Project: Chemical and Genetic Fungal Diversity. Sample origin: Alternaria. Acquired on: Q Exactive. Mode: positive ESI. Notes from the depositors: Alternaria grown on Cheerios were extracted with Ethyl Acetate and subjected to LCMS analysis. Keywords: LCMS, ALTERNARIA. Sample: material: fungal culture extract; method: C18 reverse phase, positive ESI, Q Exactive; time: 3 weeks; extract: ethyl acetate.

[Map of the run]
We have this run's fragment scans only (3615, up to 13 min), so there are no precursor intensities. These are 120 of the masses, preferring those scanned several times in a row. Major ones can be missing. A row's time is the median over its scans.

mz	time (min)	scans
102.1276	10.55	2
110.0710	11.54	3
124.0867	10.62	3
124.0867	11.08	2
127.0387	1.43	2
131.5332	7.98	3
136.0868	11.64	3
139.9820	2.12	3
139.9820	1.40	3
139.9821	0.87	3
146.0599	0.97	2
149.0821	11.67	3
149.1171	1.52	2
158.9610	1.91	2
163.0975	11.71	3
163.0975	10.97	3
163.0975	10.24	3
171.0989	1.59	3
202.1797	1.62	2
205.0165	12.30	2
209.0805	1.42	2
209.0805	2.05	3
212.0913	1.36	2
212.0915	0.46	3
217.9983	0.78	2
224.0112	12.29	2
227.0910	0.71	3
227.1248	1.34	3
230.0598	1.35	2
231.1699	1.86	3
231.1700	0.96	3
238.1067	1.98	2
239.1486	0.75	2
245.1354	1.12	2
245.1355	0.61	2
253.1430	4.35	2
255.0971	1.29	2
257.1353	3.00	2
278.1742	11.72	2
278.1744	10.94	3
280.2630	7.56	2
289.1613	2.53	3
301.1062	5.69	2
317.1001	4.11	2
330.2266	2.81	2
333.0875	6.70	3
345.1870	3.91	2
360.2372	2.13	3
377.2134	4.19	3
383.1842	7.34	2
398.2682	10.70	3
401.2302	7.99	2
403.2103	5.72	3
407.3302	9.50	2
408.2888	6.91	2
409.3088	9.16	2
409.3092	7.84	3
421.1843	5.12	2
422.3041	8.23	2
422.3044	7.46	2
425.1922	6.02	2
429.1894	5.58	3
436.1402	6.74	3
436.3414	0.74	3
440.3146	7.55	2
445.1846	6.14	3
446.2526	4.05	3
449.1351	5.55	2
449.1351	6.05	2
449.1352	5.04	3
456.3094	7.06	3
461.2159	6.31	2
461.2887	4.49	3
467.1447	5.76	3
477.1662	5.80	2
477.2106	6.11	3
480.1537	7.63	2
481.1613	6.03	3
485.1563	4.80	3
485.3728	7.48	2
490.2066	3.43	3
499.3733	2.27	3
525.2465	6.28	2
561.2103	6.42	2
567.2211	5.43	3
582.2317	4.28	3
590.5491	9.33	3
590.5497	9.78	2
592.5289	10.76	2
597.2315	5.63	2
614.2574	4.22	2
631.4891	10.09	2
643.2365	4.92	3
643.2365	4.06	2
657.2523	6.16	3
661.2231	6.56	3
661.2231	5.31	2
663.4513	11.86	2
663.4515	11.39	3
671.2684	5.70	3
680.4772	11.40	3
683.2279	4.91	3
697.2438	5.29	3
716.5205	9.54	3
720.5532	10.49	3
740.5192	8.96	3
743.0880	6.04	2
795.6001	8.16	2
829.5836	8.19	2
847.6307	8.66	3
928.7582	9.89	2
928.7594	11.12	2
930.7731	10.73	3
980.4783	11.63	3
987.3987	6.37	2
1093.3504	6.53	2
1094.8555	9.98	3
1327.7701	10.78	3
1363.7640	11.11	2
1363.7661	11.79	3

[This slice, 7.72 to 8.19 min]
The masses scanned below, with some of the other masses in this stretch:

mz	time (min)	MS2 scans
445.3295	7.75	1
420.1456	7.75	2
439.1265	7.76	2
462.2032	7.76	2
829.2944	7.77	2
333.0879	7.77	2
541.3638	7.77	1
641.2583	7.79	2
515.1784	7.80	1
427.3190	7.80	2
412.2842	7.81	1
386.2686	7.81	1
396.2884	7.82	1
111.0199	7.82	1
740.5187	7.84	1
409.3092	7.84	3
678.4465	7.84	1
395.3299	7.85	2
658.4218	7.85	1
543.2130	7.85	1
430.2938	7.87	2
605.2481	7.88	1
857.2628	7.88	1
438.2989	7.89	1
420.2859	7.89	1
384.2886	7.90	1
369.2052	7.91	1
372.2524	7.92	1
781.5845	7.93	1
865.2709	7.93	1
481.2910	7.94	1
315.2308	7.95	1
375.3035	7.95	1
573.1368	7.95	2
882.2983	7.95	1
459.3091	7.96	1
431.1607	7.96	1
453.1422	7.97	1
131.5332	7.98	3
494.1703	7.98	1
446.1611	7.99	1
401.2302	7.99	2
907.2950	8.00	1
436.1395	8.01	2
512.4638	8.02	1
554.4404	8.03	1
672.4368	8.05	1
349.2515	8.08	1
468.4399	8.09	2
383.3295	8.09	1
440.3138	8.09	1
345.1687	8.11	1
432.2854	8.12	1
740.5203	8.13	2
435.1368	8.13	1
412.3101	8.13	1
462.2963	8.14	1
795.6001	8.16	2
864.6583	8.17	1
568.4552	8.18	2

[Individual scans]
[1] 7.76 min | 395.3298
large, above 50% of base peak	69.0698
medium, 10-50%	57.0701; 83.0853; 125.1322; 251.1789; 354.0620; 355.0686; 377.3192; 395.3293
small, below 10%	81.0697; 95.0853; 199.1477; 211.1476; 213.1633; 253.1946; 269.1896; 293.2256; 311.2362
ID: C28H43O+; most likely C28H42O as [M+H]+. No structure assigned. Likely class: Steroids and steroid derivatives.
Candidates, with the chance of each: 0.34 CC(C)C(C)C=CC(C)C1CC=C2C3=C(CCC21C)C1(C)CCC(O)CC1=CC3 as [M+H]+; 0.14 Cerevisterol, CC(C)C(C)C=CC(C)C1CCC2C3=CC(O)C4(O)CC(O)CCC4(C)C3CCC21C as [M+H-2H2O]+; 0.52 other
Assigned peaks: 57.0701 = C4H9+; 69.0698 = C5H9+; 81.0697 = C6H9+; 83.0853 = C6H11+; 95.0853 = C7H11+; 125.1322 = C9H17+; 199.1477 = C15H19+; 211.1476 = C16H19+; 213.1633 = C16H21+; 251.1789 = C19H23+; 253.1946 = C19H25+; 269.1896 = C19H25O+; 293.2256 = C22H29+; 311.2362 = C22H31O+ loss of C6H12; 377.3192 = C28H41+ loss of H2O; 395.3293 = C28H43O+ precursor

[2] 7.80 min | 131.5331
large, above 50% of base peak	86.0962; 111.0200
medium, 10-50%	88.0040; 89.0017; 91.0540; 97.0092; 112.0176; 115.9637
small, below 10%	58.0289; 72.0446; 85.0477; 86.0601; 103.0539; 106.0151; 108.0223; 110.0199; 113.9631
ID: No annotation.

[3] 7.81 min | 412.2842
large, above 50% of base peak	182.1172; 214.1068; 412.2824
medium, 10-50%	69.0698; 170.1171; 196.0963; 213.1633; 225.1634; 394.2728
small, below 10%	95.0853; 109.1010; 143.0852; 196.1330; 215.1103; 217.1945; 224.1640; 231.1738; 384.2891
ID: Ion formula C26H38NO3+; adduct and structure open. Likely class: Prenol lipids.
Assigned peaks: 69.0698 = C5H9+; 95.0853 = C7H11+; 109.1010 = C8H13+; 143.0852 = C11H11+; 170.1171 = C9H16NO2+; 182.1172 = C10H16NO2+; 196.0963 = C10H14NO3+; 196.1330 = C11H18NO2+; 213.1633 = C16H21+; 217.1945 = C16H25+; 224.1640 = C13H22NO2+; 225.1634 = C17H21+; 231.1738 = C16H23O+; 384.2891 = C25H38NO2+ loss of CO; 394.2728 = C26H36NO2+ loss of H2O; 412.2824 = C26H38NO3+ precursor

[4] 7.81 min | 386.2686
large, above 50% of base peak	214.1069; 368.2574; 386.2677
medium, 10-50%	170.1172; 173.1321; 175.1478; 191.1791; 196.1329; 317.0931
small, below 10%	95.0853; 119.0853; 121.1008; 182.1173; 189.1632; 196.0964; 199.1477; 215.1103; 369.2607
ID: C24H36NO3+; most likely C24H35NO3 as [M+H]+. No structure assigned.
Assigned peaks: 95.0853 = C7H11+; 119.0853 = C9H11+; 121.1008 = C9H13+; 170.1172 = C9H16NO2+; 173.1321 = C13H17+; 175.1478 = C13H19+; 182.1173 = C10H16NO2+; 189.1632 = C14H21+; 191.1791 = C14H23+; 196.0964 = C10H14NO3+; 196.1329 = C11H18NO2+; 199.1477 = C15H19+; 368.2574 = C24H34NO2+ loss of H2O; 386.2677 = C24H36NO3+ precursor

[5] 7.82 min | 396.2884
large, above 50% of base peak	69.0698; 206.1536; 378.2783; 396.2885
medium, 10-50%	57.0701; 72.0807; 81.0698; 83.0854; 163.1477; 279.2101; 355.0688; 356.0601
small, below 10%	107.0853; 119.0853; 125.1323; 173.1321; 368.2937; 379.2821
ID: Ion formula C26H38NO2+; adduct and structure open.
Assigned peaks: 57.0701 = C4H9+; 69.0698 = C5H9+; 72.0807 = C4H10N+; 81.0698 = C6H9+; 83.0854 = C6H11+; 107.0853 = C8H11+; 119.0853 = C9H11+; 125.1323 = C9H17+; 163.1477 = C12H19+; 173.1321 = C13H17+; 206.1536 = C13H20NO+; 279.2101 = C21H27+; 368.2937 = C25H38NO+ loss of CO; 378.2783 = C26H36NO+ loss of H2O; 396.2885 = C26H38NO2+ precursor

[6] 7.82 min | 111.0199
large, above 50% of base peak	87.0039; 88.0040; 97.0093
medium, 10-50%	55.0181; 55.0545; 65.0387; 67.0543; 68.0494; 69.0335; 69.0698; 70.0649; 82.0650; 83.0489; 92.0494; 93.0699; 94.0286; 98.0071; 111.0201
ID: By mass alone: 55.0181 C3H3O+.

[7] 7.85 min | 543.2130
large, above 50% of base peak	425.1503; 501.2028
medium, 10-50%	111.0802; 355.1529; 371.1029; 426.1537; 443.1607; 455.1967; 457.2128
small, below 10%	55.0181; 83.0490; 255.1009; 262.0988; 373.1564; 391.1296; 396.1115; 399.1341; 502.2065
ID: Precursor loses C2H2O to 501.2028, C3H2O3 to 457.2128. By mass alone: 111.0802 C7H11O+, 83.0490 C5H7O+, 55.0181 C3H3O+.

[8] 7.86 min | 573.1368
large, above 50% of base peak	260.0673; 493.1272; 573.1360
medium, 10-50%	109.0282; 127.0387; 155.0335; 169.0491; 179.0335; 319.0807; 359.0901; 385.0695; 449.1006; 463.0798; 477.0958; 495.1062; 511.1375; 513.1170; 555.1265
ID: [M+H]+ of C31H24O11; probably Xanthoquinodin A1, COC(=O)C12Oc3cc4c(c(O)c3C(O)=C1C(=O)CCC2O)C1C=CC2(C4)C(=O)c3cc(C)cc(O)c3C(O)=C2C1=O or a near isomer.
Candidates for C31H24O11 [M+H]+, with the chance of each: 0.32 Xanthoquinodin A1, COC(=O)C12Oc3cc4c(c(O)c3C(O)=C1C(=O)CCC2O)C1C=CC2(C4)C(=O)c3cc(C)cc(O)c3C(O)=C2C1=O; 0.05 Xanthoquinodin B9, COC(=O)C12Oc3c(c(O)cc4c3C3C=CC5(C4)C(=O)c4cc(C)cc(O)c4C(O)=C5C3=O)C(O)=C1C(=O)CCC2O; 0.63 other
Assigned peaks: 109.0282 = C6H5O2+; 127.0387 = C6H7O3+; 155.0335 = C7H7O4+; 169.0491 = C8H9O4+; 179.0335 = C9H7O4+; 260.0673 = C14H12O5+•; 319.0807 = C16H15O7+; 359.0901 = C22H15O5+; 385.0695 = C23H13O6+; 449.1006 = C28H17O6+; 463.0798 = C28H15O7+; 477.0958 = C29H17O7+; 493.1272 = C30H21O7+ loss of CH4O4; 495.1062 = C29H19O8+ loss of C2H6O3; 511.1375 = C30H23O8+ loss of CH2O3; 513.1170 = C29H21O9+ loss of C2H4O2; 555.1265 = C31H23O10+ loss of H2O; 573.1360 = C31H25O11+ precursor

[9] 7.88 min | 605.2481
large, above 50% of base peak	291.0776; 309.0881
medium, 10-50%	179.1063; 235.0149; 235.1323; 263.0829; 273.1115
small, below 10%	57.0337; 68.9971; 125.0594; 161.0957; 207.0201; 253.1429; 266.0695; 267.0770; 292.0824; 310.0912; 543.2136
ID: By mass alone: 125.0594 C7H9O2+, 57.0337 C3H5O+.

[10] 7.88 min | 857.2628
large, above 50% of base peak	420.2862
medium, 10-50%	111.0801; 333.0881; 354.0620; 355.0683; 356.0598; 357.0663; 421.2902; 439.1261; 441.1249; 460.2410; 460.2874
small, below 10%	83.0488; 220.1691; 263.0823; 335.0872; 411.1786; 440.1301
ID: By mass alone: 111.0801 C7H11O+, 83.0488 C5H7O+.

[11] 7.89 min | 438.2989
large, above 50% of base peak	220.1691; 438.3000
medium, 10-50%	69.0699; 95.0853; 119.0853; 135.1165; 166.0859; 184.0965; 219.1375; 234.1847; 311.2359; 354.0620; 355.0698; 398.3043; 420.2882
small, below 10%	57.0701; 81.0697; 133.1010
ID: Ion formula C28H40NO3+; adduct and structure open.
Assigned peaks: 57.0701 = C4H9+; 69.0699 = C5H9+; 81.0697 = C6H9+; 95.0853 = C7H11+; 119.0853 = C9H11+; 133.1010 = C10H13+; 135.1165 = C10H15+; 166.0859 = C9H12NO2+; 184.0965 = C9H14NO3+; 219.1375 = C14H19O2+; 220.1691 = C14H22NO+; 234.1847 = C15H24NO+; 311.2359 = C22H31O+; 420.2882 = C28H38NO2+ loss of H2O; 438.3000 = C28H40NO3+ precursor

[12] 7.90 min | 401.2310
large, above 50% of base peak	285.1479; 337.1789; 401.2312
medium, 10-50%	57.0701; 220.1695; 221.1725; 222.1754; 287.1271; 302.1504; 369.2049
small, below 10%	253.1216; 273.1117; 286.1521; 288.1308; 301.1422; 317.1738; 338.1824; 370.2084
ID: C24H33O5+; most likely C24H32O5 as [M+H]+. No structure assigned.
Assigned peaks: 57.0701 = C4H9+; 253.1216 = C17H17O2+; 273.1117 = C16H17O4+; 285.1479 = C18H21O3+; 287.1271 = C17H19O4+; 301.1422 = C18H21O4+; 302.1504 = C18H22O4+•; 317.1738 = C19H25O4+ loss of C5H8O; 337.1789 = C22H25O3+; 369.2049 = C23H29O4+ loss of CH4O; 401.2312 = C24H33O5+ precursor

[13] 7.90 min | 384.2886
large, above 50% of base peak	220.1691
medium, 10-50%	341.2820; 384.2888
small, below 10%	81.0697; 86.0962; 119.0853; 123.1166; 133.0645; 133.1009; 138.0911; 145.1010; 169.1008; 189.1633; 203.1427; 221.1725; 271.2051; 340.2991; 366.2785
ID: Best ion formula, uncertain: C25H38NO2+.
Assigned peaks: 81.0697 = C6H9+; 86.0962 = C5H12N+; 119.0853 = C9H11+; 123.1166 = C9H15+; 133.0645 = C9H9O+; 203.1427 = C14H19O+; 220.1691 = C14H22NO+; 271.2051 = C19H27O+; 340.2991 = C24H38N+ loss of CO2; 341.2820 = C24H37O+ loss of HNCO; 384.2888 = C25H38NO2+ precursor

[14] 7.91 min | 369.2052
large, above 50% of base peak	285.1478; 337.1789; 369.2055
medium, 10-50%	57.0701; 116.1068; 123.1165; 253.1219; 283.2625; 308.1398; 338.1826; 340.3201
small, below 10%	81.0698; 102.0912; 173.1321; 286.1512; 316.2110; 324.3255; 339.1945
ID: Best ion formula, uncertain: C23H29O4+.
Assigned peaks: 57.0701 = C4H9+; 81.0698 = C6H9+; 123.1165 = C9H15+; 253.1219 = C17H17O2+; 285.1478 = C18H21O3+ loss of C5H8O; 308.1398 = C20H20O3+•; 337.1789 = C22H25O3+ loss of CH4O; 369.2055 = C23H29O4+ precursor

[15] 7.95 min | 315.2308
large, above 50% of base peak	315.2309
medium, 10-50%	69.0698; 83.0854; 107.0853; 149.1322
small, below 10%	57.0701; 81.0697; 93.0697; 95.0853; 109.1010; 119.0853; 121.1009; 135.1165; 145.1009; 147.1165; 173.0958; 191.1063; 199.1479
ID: Ion formula C21H31O2+; adduct and structure open.
Assigned peaks: 57.0701 = C4H9+; 69.0698 = C5H9+; 81.0697 = C6H9+; 83.0854 = C6H11+; 93.0697 = C7H9+; 95.0853 = C7H11+; 107.0853 = C8H11+; 109.1010 = C8H13+; 119.0853 = C9H11+; 121.1009 = C9H13+; 135.1165 = C10H15+; 145.1009 = C11H13+; 147.1165 = C11H15+; 149.1322 = C11H17+; 173.0958 = C12H13O+; 191.1063 = C12H15O2+; 199.1479 = C15H19+; 315.2309 = C21H31O2+ precursor

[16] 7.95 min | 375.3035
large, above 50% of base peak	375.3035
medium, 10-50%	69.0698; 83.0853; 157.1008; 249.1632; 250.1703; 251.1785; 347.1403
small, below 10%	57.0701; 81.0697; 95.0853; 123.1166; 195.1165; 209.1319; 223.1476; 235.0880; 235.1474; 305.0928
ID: Ion formula C28H39+; adduct and structure open.
Assigned peaks: 57.0701 = C4H9+; 69.0698 = C5H9+; 81.0697 = C6H9+; 83.0853 = C6H11+; 95.0853 = C7H11+; 123.1166 = C9H15+; 157.1008 = C12H13+; 195.1165 = C15H15+; 209.1319 = C16H17+; 223.1476 = C17H19+; 235.1474 = C18H19+; 249.1632 = C19H21+; 250.1703 = C19H22+•; 251.1785 = C19H23+; 375.3035 = C28H39+ precursor

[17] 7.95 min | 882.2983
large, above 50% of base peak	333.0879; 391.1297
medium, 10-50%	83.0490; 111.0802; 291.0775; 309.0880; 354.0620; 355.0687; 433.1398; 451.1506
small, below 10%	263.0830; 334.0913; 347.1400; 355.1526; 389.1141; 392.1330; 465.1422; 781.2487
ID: By mass alone: 111.0802 C7H11O+, 83.0490 C5H7O+.

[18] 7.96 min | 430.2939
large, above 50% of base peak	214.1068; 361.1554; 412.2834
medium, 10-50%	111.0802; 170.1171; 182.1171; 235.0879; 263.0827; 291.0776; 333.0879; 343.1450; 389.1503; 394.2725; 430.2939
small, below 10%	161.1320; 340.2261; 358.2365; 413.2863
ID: [M+H]+ of C26H39NO4; best candidate, uncertain: CCC(C)c1c(O)c(C(=O)C2C3C(C)CC(C)CC3C=CC2C2(C)OC2C)c(O)n1C.
Candidates for C26H39NO4 [M+H]+, with the chance of each: 0.69 CCC(C)c1c(O)c(C(=O)C2C3C(C)CC(C)CC3C=CC2C2(C)OC2C)c(O)n1C; 0.08 C=C(C(C)O)C1C=CC2CC(C)CC(C)C2C1C(O)=C1C(=O)C(C(C)CC)N(C)C1=O; 0.03 CC1=CC2CC(C)CC(C)C2C(C(=O)C2=C(O)C(C(C)C)N(C)C2=O)C1C1(C)OC1C; 0.20 other
Assigned peaks: 111.0802 = C7H11O+; 161.1320 = C12H17+; 170.1171 = C9H16NO2+; 182.1171 = C10H16NO2+; 214.1068 = C10H16NO4+; 340.2261 = C22H30NO2+ loss of C4H10O2; 358.2365 = C22H32NO3+ loss of C4H8O; 394.2725 = C26H36NO2+ loss of 2 H2O; 412.2834 = C26H38NO3+ loss of H2O; 430.2939 = C26H40NO4+ precursor

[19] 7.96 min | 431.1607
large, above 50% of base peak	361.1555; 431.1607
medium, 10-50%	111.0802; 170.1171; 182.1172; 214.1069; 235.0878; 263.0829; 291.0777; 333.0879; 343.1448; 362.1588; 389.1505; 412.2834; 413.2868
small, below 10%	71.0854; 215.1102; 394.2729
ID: Precursor loses C2H2O to 389.1505. By mass alone: 170.1171 C9H16NO2+, 111.0802 C7H11O+, 71.0854 C5H11+.

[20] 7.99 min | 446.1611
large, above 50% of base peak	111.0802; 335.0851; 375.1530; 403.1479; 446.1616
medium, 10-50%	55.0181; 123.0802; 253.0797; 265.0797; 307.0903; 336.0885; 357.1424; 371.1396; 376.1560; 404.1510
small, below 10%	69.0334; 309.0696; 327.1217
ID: Precursor loses C2H2O to 404.1510. By mass alone: 123.0802 C8H11O+, 111.0802 C7H11O+, 69.0334 C4H5O+, 55.0181 C3H3O+. Ranked ion formulas (unconfirmed): C17H29NNaO11+ 0.19.

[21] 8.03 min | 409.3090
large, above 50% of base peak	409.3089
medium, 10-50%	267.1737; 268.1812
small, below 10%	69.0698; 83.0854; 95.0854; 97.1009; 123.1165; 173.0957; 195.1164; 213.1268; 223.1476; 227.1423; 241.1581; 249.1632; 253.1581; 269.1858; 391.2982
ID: Best ion formula, uncertain: C28H41O2+. Likely class: Steroids and steroid derivatives.
Assigned peaks: 69.0698 = C5H9+; 83.0854 = C6H11+; 95.0854 = C7H11+; 97.1009 = C7H13+; 123.1165 = C9H15+; 173.0957 = C12H13O+; 195.1164 = C15H15+; 213.1268 = C15H17O+; 223.1476 = C17H19+; 227.1423 = C16H19O+; 241.1581 = C17H21O+; 249.1632 = C19H21+; 253.1581 = C18H21O+; 267.1737 = C19H23O+; 268.1812 = C19H24O+•; 391.2982 = C28H39O+ loss of H2O; 409.3089 = C28H41O2+ precursor

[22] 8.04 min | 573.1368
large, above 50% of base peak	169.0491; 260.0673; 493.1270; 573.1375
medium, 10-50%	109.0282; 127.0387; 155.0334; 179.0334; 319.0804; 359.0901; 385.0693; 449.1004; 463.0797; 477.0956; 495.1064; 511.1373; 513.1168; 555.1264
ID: [M+H]+ of C31H24O11; probably Xanthoquinodin A1, COC(=O)C12Oc3cc4c(c(O)c3C(O)=C1C(=O)CCC2O)C1C=CC2(C4)C(=O)c3cc(C)cc(O)c3C(O)=C2C1=O or a near isomer.
Candidates for C31H24O11 [M+H]+, with the chance of each: 0.32 Xanthoquinodin A1, COC(=O)C12Oc3cc4c(c(O)c3C(O)=C1C(=O)CCC2O)C1C=CC2(C4)C(=O)c3cc(C)cc(O)c3C(O)=C2C1=O; 0.05 Xanthoquinodin B9, COC(=O)C12Oc3c(c(O)cc4c3C3C=CC5(C4)C(=O)c4cc(C)cc(O)c4C(O)=C5C3=O)C(O)=C1C(=O)CCC2O; 0.63 other
Assigned peaks: 109.0282 = C6H5O2+; 127.0387 = C6H7O3+; 155.0334 = C7H7O4+; 169.0491 = C8H9O4+; 179.0334 = C9H7O4+; 260.0673 = C14H12O5+•; 319.0804 = C16H15O7+; 359.0901 = C22H15O5+; 385.0693 = C23H13O6+; 449.1004 = C28H17O6+; 463.0797 = C28H15O7+; 477.0956 = C29H17O7+; 493.1270 = C30H21O7+ loss of CH4O4; 495.1064 = C29H19O8+ loss of C2H6O3; 511.1373 = C30H23O8+ loss of CH2O3; 513.1168 = C29H21O9+ loss of C2H4O2; 555.1264 = C31H23O10+ loss of H2O; 573.1375 = C31H25O11+ precursor

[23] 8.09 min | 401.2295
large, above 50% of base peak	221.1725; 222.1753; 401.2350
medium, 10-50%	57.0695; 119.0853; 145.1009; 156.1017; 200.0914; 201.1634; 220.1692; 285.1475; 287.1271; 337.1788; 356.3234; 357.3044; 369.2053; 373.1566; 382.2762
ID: By mass alone: 156.1017 C8H14NO2+, 145.1009 C11H13+, 119.0853 C9H11+, 57.0695 C4H9+.

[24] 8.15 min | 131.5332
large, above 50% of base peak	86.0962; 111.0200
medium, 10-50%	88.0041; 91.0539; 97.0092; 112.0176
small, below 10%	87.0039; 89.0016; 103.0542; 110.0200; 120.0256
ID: Not annotated.

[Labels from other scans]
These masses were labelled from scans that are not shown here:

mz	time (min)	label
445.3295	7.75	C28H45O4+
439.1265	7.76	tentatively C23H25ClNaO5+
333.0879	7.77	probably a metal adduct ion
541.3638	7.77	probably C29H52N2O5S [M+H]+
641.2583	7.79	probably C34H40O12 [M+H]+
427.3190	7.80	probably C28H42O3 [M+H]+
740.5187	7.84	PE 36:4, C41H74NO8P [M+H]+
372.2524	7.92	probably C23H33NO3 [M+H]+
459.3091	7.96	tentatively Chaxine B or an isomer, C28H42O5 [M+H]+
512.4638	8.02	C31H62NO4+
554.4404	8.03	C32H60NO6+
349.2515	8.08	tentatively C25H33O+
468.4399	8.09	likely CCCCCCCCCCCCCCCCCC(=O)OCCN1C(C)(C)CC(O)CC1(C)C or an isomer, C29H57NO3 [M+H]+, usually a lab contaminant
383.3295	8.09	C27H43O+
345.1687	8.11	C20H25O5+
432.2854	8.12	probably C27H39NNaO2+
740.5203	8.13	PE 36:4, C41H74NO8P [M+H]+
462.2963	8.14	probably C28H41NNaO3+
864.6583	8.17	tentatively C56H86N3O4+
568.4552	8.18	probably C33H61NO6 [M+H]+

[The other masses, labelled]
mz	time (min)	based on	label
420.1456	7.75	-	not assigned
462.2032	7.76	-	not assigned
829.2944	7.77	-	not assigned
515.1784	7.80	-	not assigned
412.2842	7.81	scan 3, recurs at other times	C26H38NO3+ (perhaps background, or a peak's tail)
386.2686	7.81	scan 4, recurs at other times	probably C24H35NO3 [M+H]+ (perhaps background, or a peak's tail)
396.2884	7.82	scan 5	C26H38NO2+
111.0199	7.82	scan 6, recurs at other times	not assigned (perhaps background, or a peak's tail)
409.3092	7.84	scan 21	tentatively C28H41O2+
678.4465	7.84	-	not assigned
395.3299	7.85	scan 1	probably C28H42O [M+H]+
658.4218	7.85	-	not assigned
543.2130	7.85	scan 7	not assigned
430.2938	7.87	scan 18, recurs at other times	tentatively CCC(C)c1c(O)c(C(=O)C2C3C(C)CC(C)CC3C=CC2C2(C)OC2C)c(O)n1C, C26H39NO4 [M+H]+ (perhaps background, or a peak's tail)
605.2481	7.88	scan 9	not assigned
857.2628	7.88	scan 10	not assigned
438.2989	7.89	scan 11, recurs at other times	C28H40NO3+ (perhaps background, or a peak's tail)
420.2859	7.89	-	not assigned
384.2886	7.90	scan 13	tentatively C25H38NO2+
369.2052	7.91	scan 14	tentatively C23H29O4+
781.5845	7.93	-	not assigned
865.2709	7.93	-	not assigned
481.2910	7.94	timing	probably [M+Na]+ of the molecule that gives 459.3091 (tentatively Chaxine B or an isomer)
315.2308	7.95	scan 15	C21H31O2+
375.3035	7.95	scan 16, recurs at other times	C28H39+ (perhaps background, or a peak's tail)
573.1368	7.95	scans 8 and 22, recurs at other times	likely Xanthoquinodin A1 or an isomer, C31H24O11 [M+H]+ (perhaps background, or a peak's tail)
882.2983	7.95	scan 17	not assigned
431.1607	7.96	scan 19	not assigned
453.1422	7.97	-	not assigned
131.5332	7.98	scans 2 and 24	not assigned
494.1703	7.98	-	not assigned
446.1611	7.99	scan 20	not assigned
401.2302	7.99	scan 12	probably C24H32O5 [M+H]+
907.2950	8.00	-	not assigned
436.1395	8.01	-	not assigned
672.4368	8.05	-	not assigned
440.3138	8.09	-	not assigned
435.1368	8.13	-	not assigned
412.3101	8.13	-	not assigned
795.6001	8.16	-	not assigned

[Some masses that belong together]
- At 7.96 min, 2 masses probably come from one molecule, tentatively Chaxine B or an isomer (C28H42O5): 459.3091 [M+H]+ and 481.2910 [M+Na]+.